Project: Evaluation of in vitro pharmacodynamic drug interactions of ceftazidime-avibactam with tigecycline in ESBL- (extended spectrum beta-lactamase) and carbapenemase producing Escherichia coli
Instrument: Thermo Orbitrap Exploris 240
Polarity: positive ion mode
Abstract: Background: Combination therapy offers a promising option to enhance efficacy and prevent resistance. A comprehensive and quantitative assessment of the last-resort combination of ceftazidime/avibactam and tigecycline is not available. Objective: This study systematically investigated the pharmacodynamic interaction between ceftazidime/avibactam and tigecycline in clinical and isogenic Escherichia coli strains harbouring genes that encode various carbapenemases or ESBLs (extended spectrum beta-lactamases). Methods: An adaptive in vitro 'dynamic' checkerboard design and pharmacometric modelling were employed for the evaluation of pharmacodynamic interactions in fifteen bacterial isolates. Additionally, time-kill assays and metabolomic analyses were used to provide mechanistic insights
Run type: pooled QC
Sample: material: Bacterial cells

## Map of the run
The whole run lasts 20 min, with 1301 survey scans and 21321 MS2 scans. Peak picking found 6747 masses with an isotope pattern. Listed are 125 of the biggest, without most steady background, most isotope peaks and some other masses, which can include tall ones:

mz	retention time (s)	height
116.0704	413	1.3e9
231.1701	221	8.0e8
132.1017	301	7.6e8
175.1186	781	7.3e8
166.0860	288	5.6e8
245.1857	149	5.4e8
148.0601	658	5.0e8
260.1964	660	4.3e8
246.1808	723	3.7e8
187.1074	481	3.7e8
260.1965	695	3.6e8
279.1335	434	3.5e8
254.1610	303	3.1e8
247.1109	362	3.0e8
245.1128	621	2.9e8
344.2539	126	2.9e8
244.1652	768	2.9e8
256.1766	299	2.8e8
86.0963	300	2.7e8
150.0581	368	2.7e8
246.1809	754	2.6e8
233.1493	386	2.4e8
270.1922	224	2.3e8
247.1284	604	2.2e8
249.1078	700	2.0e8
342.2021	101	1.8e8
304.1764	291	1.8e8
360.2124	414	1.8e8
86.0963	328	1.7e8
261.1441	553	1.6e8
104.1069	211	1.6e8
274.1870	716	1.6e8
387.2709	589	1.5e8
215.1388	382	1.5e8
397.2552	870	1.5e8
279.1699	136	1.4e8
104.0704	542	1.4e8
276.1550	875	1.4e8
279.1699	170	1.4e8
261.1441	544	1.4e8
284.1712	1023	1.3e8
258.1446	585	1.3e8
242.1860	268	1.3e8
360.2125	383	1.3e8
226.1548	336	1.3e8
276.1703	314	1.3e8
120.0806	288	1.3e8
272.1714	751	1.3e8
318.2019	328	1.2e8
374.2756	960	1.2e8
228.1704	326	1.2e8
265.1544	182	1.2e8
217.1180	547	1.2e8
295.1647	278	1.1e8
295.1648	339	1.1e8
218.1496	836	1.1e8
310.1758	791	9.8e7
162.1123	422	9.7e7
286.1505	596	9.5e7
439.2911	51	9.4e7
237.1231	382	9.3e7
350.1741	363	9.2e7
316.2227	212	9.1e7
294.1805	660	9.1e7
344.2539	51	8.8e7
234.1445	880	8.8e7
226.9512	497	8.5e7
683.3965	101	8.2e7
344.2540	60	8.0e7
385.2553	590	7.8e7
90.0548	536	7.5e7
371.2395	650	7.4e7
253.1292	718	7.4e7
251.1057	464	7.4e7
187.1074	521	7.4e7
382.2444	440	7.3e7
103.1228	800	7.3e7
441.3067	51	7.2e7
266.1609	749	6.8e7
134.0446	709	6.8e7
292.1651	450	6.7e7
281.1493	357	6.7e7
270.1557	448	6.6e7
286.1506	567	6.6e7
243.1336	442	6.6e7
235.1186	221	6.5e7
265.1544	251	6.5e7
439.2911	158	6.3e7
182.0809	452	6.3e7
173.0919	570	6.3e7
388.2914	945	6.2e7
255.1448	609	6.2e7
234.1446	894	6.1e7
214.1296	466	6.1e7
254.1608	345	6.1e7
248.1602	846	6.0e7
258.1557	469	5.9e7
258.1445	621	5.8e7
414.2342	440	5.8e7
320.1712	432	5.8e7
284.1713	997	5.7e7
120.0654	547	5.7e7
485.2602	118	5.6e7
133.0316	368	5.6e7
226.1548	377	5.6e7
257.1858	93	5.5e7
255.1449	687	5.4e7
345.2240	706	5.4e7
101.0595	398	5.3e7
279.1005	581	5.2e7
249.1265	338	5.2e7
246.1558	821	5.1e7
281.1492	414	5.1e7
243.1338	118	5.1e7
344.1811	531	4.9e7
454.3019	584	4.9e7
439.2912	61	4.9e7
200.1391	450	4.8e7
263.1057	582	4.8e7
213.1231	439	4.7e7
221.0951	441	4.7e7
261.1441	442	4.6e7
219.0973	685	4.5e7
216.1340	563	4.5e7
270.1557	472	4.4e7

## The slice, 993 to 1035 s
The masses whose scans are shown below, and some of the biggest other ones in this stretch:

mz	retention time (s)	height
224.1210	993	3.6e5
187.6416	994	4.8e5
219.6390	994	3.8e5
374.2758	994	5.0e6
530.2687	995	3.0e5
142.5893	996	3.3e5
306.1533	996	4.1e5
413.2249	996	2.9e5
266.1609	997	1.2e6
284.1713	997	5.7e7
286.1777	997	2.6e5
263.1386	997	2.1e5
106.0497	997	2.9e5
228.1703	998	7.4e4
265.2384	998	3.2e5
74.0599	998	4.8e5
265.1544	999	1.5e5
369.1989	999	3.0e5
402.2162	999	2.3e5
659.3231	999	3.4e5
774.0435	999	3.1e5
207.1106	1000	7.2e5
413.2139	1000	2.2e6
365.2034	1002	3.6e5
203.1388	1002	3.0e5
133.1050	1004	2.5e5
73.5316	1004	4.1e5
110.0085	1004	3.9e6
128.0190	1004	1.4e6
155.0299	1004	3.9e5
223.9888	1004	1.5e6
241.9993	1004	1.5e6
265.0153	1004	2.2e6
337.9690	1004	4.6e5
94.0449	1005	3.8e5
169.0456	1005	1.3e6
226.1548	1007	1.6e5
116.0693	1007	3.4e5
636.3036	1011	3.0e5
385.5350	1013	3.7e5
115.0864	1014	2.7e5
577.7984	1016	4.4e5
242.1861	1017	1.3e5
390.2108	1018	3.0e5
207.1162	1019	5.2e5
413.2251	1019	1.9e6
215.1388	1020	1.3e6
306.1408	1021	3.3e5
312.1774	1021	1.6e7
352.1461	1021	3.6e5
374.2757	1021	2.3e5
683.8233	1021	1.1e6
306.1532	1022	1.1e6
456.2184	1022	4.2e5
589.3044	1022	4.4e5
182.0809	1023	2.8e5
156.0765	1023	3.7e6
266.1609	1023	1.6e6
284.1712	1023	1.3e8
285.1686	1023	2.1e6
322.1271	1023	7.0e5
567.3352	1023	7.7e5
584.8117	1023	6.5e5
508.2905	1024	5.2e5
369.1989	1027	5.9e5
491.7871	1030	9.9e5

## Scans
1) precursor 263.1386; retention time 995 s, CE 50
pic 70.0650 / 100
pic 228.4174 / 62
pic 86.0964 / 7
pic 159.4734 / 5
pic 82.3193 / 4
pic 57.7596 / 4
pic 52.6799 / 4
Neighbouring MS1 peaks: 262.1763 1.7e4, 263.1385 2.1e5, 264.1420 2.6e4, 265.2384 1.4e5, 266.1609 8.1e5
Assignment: C14H19N2O3+; most likely C14H18N2O3 as [M+H]+. No structure assigned. (p = 0.87).
Peak assignments:
- 70.0650: C4H8N+
- 86.0964: C5H12N+

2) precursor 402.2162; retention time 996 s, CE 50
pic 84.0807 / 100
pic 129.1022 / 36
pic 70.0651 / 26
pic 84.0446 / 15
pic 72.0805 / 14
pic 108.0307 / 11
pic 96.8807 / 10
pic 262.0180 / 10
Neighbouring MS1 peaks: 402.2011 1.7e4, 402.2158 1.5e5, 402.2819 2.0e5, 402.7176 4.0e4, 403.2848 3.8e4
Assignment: Ranked ion formulas (unconfirmed): C17H32N5O4S+, score 0.55. The first would be C17H31N5O4S as [M+H]+. If C17H32N5O4S+: peaks explained: 129.1022 C6H13N2O+, 84.0807 C5H10N+, 84.0446 C4H6NO+, 72.0805 C4H10N+, 70.0651 C4H8N+. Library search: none. The spectrum may be mixed.

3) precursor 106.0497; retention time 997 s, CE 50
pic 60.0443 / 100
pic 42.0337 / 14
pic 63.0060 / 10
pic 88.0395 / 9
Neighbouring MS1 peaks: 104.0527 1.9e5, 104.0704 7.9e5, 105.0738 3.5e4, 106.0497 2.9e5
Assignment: Likely SERINE, NC(CO)C(=O)O (C3H7NO3, [M+H]+). (p = 0.72).
Peak assignments:
- 42.0337: C2H4N+ loss of CH2O2 + H2O
- 60.0443: C2H6NO+ loss of CH2O2
- 88.0395: C3H6NO2+ loss of H2O
Ranked candidates for C3H7NO3 [M+H]+:
- SERINE, NC(CO)C(=O)O: 0.72
- other: 0.28

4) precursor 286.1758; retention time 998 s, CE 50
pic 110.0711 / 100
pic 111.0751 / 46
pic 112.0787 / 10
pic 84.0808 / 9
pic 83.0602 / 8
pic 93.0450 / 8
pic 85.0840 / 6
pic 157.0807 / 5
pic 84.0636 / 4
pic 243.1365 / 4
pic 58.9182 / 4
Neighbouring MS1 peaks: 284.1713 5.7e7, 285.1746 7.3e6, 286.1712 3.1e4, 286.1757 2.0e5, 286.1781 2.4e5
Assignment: Small ions: 110.0711 C5H8N3+, 93.0450 C5H5N2+, 84.0808 C5H10N+, 83.0602 C4H7N2+. Formula: undetermined. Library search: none.

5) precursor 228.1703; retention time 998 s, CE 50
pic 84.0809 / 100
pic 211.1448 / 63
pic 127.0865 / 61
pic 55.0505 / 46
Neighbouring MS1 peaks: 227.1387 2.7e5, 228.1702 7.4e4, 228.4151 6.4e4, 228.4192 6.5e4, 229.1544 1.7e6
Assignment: C11H22N3O2+; most likely C11H21N3O2 as [M+H]+. No structure assigned. (p = 0.89) The spectrum may be mixed.
Peak assignments:
- 84.0809: C5H10N+
- 127.0865: C6H11N2O+
- 211.1448: C11H19N2O2+ loss of NH3

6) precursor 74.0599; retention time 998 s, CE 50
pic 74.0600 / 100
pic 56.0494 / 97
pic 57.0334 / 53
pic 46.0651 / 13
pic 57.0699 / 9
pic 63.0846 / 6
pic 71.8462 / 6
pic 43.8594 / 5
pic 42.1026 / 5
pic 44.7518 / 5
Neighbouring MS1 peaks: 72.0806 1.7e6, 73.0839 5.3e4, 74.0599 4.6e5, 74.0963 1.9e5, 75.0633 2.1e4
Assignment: C3H8NO+; most likely C3H7NO as [M+H]+. No structure assigned. (p = 0.89).
Peak assignments:
- 46.0651: C2H8N+ loss of CO
- 56.0494: C3H6N+ loss of H2O
- 57.0334: C3H5O+ loss of NH3
- 74.0600: precursor
Ranked candidates for C3H7NO [M+H]+:
- Aminoacetone, CC(=O)CN: 0.39
- Propanamide, CCC(N)=O: 0.09
- 2-aminoprop-2-en-1-ol, C=C(N)CO: 0.03
- other: 0.49

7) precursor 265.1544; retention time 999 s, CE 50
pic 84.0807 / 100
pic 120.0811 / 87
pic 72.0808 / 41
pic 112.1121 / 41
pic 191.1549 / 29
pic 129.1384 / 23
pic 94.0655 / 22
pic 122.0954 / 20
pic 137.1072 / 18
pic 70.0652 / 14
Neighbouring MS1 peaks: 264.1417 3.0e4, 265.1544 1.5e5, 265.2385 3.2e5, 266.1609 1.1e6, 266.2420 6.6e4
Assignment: C14H21N2O3+; most likely C14H20N2O3 as [M+H]+. No structure assigned. (p = 0.73) The spectrum may be mixed.
Peak assignments:
- 70.0652: C4H8N+
- 72.0808: C4H10N+
- 84.0807: C5H10N+
- 94.0655: C6H8N+
- 112.1121: C7H14N+
- 120.0811: C8H10N+
- 122.0954: C8H12N+
- 129.1384: C7H17N2+
- 137.1072: C8H13N2+
- 191.1549: C12H19N2+ loss of C2H2O3

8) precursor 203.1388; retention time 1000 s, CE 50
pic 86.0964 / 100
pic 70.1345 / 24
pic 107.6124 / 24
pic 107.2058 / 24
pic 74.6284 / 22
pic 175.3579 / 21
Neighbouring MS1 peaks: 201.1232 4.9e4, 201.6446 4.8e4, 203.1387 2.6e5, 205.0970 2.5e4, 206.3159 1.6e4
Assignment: Ion formula C9H19N2O3+; adduct and structure open. This scan alone may not settle the call. Some main peaks are unassigned, so the spectrum may be mixed.

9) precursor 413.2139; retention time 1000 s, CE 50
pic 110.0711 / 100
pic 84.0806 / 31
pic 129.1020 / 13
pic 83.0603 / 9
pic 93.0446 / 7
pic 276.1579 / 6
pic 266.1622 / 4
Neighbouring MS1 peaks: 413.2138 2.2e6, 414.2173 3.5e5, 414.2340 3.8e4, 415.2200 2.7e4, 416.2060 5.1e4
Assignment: Tentatively NCCCCC(NC(=O)C(N)Cc1cnc[nH]1)C(=O)NC(CCC(=O)O)C(=O)O or a related isomer (C17H28N6O6, [M+H]+). (p = 0.60). Likely class: Polypeptides.
Peak assignments:
- 83.0603: C4H7N2+
- 84.0806: C5H10N+
- 93.0446: C5H5N2+
- 110.0711: C5H8N3+
- 129.1020: C6H13N2O+

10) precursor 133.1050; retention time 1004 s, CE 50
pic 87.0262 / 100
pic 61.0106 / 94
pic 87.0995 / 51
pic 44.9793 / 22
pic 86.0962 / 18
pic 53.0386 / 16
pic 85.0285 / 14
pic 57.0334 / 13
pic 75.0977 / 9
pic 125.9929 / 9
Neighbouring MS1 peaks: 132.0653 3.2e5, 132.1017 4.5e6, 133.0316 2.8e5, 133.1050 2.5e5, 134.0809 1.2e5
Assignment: Ion formula C6H14NO2+; adduct and structure open. The selected precursor is its M+1 isotope peak. The spectrum may be mixed.

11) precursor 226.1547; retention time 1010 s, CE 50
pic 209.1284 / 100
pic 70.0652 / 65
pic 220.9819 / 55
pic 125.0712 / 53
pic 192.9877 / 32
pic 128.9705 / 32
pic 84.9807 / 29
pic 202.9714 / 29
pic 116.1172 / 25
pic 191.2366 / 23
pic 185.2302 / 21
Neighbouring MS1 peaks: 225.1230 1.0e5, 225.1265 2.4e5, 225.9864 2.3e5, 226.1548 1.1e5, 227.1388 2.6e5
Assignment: C11H20N3O2+; most likely C11H19N3O2 as [M+H]+. No structure assigned. (p = 0.71) The spectrum may be mixed.
Peak assignments:
- 70.0652: C4H8N+
- 116.1172: C5H14N3+
- 125.0712: C6H9N2O+
- 209.1284: C11H17N2O2+ loss of NH3

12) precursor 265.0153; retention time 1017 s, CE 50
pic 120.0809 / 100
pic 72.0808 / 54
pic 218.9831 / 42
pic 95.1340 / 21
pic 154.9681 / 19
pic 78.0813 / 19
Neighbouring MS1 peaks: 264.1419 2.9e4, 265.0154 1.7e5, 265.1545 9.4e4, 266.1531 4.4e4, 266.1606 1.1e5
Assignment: Likely inorganic or metal-containing ion. This scan alone may not settle the call. (p = 0.78)

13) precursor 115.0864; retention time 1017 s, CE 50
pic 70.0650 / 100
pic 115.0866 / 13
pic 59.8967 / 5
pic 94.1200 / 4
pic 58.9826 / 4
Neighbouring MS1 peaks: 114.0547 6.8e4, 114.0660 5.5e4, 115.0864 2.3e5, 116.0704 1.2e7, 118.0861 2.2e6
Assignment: C5H11N2O+; most likely C5H10N2O as [M+H]+. No structure assigned. (p = 0.83).
Peak assignments:
- 70.0650: C4H8N+ loss of CH3NO
- 115.0866: precursor

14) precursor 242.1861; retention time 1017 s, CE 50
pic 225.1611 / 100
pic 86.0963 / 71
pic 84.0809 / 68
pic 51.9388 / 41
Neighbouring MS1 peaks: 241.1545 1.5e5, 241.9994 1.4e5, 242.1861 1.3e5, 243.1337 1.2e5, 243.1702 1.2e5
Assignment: Ion formula C12H24N3O2+; adduct and structure open. The spectrum may be mixed.

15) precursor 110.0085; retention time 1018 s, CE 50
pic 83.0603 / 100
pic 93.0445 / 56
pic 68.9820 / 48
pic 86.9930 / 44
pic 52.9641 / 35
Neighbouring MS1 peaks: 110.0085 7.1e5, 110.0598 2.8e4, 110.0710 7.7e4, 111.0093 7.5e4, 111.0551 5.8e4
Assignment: Reads as magnesium adduct ion (MgC3H4NO2+). This scan alone may not settle the call. (p = 0.79)

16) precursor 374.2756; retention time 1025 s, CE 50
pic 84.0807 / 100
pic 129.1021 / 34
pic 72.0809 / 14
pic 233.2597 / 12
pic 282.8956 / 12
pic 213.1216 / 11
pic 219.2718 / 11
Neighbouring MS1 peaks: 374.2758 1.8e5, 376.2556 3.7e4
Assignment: C17H36N5O4+; most likely C17H35N5O4 as [M+H]+. No structure assigned. (p = 0.94). Likely class: Polypeptides.
Peak assignments:
- 72.0809: C4H10N+
- 84.0807: C5H10N+
- 129.1021: C6H13N2O+
- 213.1216: C8H15N5O2+•
Ranked candidates for C17H35N5O4 [M+H]+:
- lysylvalyllysine, CC(C)C(NC(=O)C(N)CCCCN)C(=O)NC(CCCCN)C(=O)O: 0.61
- other: 0.39

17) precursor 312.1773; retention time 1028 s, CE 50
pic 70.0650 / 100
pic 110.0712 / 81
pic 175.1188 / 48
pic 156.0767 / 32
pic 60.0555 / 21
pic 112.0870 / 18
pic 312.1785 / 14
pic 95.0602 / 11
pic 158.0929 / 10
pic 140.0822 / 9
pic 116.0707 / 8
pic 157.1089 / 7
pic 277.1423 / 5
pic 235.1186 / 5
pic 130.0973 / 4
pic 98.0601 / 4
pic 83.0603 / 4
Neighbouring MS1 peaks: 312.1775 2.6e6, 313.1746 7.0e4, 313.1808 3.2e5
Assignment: Tentatively arginylhistidine, N=C(N)NCCCC(N)C(=O)NC(Cc1cnc[nH]1)C(=O)O or a related isomer (C12H21N7O3, [M+H]+). (p = 0.51).
Peak assignments:
- 70.0650: C4H8N+
- 95.0602: C5H7N2+
- 110.0712: C5H8N3+
- 112.0870: C5H10N3+
- 116.0707: C5H10NO2+
- 130.0973: C5H12N3O+
- 140.0822: C6H10N3O+
- 156.0767: C6H10N3O2+
- 157.1089: C6H13N4O+
- 158.0929: C6H12N3O2+
- 175.1188: C6H15N4O2+
- 235.1186: C11H15N4O2+ loss of CH7N3O
- 312.1785: precursor
Ranked candidates for C12H21N7O3 [M+H]+:
- arginylhistidine, N=C(N)NCCCC(N)C(=O)NC(Cc1cnc[nH]1)C(=O)O: 0.32
- histidylarginine, NC(N)=NCCCC(NC(=O)C(N)Cc1cnc[nH]1)C(=O)O: 0.05
- other: 0.63

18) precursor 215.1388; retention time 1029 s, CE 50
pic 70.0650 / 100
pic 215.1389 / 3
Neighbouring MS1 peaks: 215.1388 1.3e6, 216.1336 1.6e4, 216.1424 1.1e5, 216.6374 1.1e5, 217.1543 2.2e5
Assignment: Likely H-Pro-Val-OH, CC(C)C(NC(=O)C1CCCN1)C(=O)O or a close isomer (C10H18N2O3, [M+H]+). (p = 0.78).
Peak assignments:
- 70.0650: C4H8N+
- 215.1389: precursor

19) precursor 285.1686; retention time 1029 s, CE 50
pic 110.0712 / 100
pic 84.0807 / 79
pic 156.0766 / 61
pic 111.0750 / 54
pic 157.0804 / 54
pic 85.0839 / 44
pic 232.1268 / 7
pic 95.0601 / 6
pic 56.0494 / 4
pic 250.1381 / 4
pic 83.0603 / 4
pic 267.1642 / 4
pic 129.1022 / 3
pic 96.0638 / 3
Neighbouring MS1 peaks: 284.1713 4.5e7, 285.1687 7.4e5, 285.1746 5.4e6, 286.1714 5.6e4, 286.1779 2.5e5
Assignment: Small ions: 156.0766 C6H10N3O2+, 110.0712 C5H8N3+, 95.0601 C5H7N2+, 84.0807 C5H10N+. Formula: undetermined. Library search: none. The spectrum may be mixed.

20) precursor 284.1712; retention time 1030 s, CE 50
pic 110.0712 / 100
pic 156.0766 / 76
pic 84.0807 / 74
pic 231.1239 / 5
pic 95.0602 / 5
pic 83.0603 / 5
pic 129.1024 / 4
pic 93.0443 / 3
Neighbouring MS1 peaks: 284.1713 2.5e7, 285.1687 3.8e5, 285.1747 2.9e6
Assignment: Tentatively Histidinyl-Lysine, NCCCCC(NC(=O)C(N)Cc1c[nH]cn1)C(=O)O or a related isomer (C12H21N5O3, [M+H]+). (p = 0.51).
Peak assignments:
- 83.0603: C4H7N2+
- 84.0807: C5H10N+
- 95.0602: C5H7N2+
- 110.0712: C5H8N3+
- 129.1024: C6H13N2O+
- 156.0766: C6H10N3O2+
- 231.1239: C12H15N4O+ loss of 2 H2O + NH3
Ranked candidates for C12H21N5O3 [M+H]+:
- Histidinyl-Lysine, NCCCCC(NC(=O)C(N)Cc1c[nH]cn1)C(=O)O: 0.33
- lysylhistidine, NCCCCC(N)C(=O)NC(Cc1cnc[nH]1)C(=O)O: 0.14
- other: 0.53

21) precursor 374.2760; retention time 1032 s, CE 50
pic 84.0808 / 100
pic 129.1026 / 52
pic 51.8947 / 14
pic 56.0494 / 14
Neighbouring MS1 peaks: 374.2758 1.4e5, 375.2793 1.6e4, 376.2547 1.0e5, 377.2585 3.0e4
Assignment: C17H36N5O4+; most likely C17H35N5O4 as [M+H]+. No structure assigned. (p = 0.71).
Peak assignments:
- 56.0494: C3H6N+
- 84.0808: C5H10N+
- 129.1026: C6H13N2O+
Ranked candidates for C17H35N5O4 [M+H]+:
- lysylvalyllysine, CC(C)C(NC(=O)C(N)CCCCN)C(=O)NC(CCCCN)C(=O)O: 0.28
- Lys-Lys-Val, CC(C)C(NC(=O)C(CCCCN)NC(=O)C(N)CCCCN)C(=O)O: 0.09
- valyllysyllysine, CC(C)C(N)C(=O)NC(CCCCN)C(=O)NC(CCCCN)C(=O)O: 0.04
- CCCC(NC(=O)C(N)CCCCN)C(=O)NC(CCCCN)C(=O)O: 0.04
- other: 0.55

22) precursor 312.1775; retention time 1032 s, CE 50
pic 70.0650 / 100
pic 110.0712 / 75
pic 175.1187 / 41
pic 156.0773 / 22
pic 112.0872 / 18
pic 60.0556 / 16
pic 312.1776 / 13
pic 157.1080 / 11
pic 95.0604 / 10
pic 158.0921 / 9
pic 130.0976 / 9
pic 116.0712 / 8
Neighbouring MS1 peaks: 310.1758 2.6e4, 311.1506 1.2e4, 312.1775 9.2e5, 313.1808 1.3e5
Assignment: Tentatively arginylhistidine, N=C(N)NCCCC(N)C(=O)NC(Cc1cnc[nH]1)C(=O)O or a related isomer (C12H21N7O3, [M+H]+). (p = 0.51).
Peak assignments:
- 70.0650: C4H8N+
- 95.0604: C5H7N2+
- 110.0712: C5H8N3+
- 112.0872: C5H10N3+
- 116.0712: C5H10NO2+
- 130.0976: C5H12N3O+
- 156.0773: C6H10N3O2+
- 157.1080: C6H13N4O+
- 158.0921: C6H12N3O2+
- 175.1187: C6H15N4O2+
- 312.1776: precursor
Ranked candidates for C12H21N7O3 [M+H]+:
- arginylhistidine, N=C(N)NCCCC(N)C(=O)NC(Cc1cnc[nH]1)C(=O)O: 0.32
- histidylarginine, NC(N)=NCCCC(NC(=O)C(N)Cc1cnc[nH]1)C(=O)O: 0.05
- other: 0.63

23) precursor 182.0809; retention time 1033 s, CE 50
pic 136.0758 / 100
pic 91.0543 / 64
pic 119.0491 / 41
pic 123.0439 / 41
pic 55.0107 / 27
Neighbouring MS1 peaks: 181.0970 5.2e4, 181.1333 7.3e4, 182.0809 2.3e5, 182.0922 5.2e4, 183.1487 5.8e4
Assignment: Tentatively Tyrosine, NC(Cc1ccc(O)cc1)C(=O)O or a related isomer (C9H11NO3, [M+H]+). (p = 0.53).
Peak assignments:
- 91.0543: C7H7+ loss of C2H5NO3
- 119.0491: C8H7O+ loss of CH5NO2
- 123.0439: C7H7O2+ loss of C2H5NO
- 136.0758: C8H10NO+ loss of CH2O2
Ranked candidates for C9H11NO3 [M+H]+:
- Tyrosine, NC(Cc1ccc(O)cc1)C(=O)O: 0.43
- 3-Hydroxyphenylalanine, NC(Cc1cccc(O)c1)C(=O)O: 0.04
- other: 0.53

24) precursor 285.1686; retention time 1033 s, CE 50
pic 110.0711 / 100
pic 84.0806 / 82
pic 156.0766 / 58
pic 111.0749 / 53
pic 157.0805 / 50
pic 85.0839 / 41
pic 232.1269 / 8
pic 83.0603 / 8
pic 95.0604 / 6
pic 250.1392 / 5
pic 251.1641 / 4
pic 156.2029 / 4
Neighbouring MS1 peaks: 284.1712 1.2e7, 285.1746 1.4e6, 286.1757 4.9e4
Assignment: Small ions: 156.0766 C6H10N3O2+, 110.0711 C5H8N3+, 95.0604 C5H7N2+, 84.0806 C5H10N+, 83.0603 C4H7N2+. Formula: undetermined. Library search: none. The spectrum may be mixed.

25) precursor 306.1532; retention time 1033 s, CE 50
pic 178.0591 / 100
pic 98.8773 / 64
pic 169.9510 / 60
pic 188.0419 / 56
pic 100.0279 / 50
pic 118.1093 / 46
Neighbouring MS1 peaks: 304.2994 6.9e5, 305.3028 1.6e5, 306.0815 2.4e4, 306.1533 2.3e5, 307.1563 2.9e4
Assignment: Elutes with scan 20, and together they fit one molecule, C12H21N5O3, as [M+H]+ there and [M+Na]+ here. So this ion is probably C12H21N5NaO3+.
Peak assignments:
- 178.0591: C6H9N3NaO2+
- 188.0419: C7H7N3NaO2+
Ranked candidates for C12H21N5O3 [M+Na]+:
- lysylhistidine, NCCCCC(N)C(=O)NC(Cc1cnc[nH]1)C(=O)O: 0.13
- other: 0.87

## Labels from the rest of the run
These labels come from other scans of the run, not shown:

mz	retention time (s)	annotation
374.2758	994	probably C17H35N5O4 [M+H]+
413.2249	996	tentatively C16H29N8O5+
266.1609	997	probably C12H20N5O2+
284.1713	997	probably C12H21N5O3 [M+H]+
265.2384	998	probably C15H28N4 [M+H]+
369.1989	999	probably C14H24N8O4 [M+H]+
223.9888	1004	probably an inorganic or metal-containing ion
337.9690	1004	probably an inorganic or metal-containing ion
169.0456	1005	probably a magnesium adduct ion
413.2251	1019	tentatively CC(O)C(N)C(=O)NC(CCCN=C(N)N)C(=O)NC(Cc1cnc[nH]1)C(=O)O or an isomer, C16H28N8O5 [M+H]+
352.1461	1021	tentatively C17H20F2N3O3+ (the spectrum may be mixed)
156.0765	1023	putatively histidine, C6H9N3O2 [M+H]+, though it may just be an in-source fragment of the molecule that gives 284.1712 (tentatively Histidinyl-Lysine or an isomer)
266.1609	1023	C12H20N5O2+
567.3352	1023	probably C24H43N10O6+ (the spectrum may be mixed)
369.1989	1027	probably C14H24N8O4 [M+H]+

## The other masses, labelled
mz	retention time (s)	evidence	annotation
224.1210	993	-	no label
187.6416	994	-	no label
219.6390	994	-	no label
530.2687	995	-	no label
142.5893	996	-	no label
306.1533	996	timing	probably [M+Na]+ of the molecule that gives 284.1713 (C12H21N5O3)
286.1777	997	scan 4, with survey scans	probably an isotope peak of 284.1713
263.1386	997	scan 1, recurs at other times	probably C14H18N2O3 [M+H]+ (perhaps background, or a peak's tail)
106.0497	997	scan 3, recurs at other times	likely SERINE, C3H7NO3 [M+H]+ (perhaps background, or a peak's tail)
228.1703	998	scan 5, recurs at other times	probably C11H21N3O2 [M+H]+ (the spectrum may be mixed) (perhaps background, or a peak's tail)
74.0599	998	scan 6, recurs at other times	probably C3H7NO [M+H]+ (perhaps background, or a peak's tail)
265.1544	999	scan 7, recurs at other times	probably C14H20N2O3 [M+H]+ (the spectrum may be mixed) (perhaps background, or a peak's tail)
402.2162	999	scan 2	no label
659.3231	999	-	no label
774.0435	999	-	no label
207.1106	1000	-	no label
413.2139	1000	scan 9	tentatively NCCCCC(NC(=O)C(N)Cc1cnc[nH]1)C(=O)NC(CCC(=O)O)C(=O)O or an isomer, C17H28N6O6 [M+H]+
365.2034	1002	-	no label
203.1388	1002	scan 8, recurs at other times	probably C9H19N2O3+ (the spectrum may be mixed) (perhaps background, or a peak's tail)
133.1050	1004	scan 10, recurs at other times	perhaps an isotope peak of C6H14NO2+ (perhaps background, or a peak's tail)
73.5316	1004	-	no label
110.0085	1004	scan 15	probably a magnesium adduct ion
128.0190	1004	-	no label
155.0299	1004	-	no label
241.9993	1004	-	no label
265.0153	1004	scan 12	probably an inorganic or metal-containing ion
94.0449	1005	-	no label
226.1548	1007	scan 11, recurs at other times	probably C11H19N3O2 [M+H]+ (the spectrum may be mixed) (perhaps background, or a peak's tail)
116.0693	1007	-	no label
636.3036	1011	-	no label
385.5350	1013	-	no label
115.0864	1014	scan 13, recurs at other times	probably C5H10N2O [M+H]+ (perhaps background, or a peak's tail)
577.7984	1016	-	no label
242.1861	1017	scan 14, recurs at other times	probably C12H24N3O2+ (the spectrum may be mixed) (perhaps background, or a peak's tail)
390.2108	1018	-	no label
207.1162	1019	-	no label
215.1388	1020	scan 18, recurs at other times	likely H-Pro-Val-OH or an isomer, C10H18N2O3 [M+H]+ (perhaps background, or a peak's tail)
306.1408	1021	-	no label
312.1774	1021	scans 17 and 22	tentatively arginylhistidine or an isomer, C12H21N7O3 [M+H]+
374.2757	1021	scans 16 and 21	probably C17H35N5O4 [M+H]+
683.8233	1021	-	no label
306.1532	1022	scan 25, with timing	probably [M+Na]+ of the molecule that gives 284.1712 (tentatively Histidinyl-Lysine or an isomer)
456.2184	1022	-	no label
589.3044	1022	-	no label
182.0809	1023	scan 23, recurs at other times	tentatively Tyrosine or an isomer, C9H11NO3 [M+H]+ (perhaps background, or a peak's tail)
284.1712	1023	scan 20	tentatively Histidinyl-Lysine or an isomer, C12H21N5O3 [M+H]+
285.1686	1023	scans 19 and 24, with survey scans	probably an isotope peak of 284.1712
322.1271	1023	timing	probably [M+K]+ of the molecule that gives 284.1712 (tentatively Histidinyl-Lysine or an isomer)
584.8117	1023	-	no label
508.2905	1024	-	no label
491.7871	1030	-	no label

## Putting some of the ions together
- At 997 s, 2 masses probably come from one molecule, C12H21N5O3: 284.1713 [M+H]+ and 306.1533 [M+Na]+.
- At 1023 s, 3 masses probably come from one molecule, tentatively Histidinyl-Lysine or an isomer (C12H21N5O3): 284.1712 [M+H]+, 306.1532 [M+Na]+ and 322.1271 [M+K]+.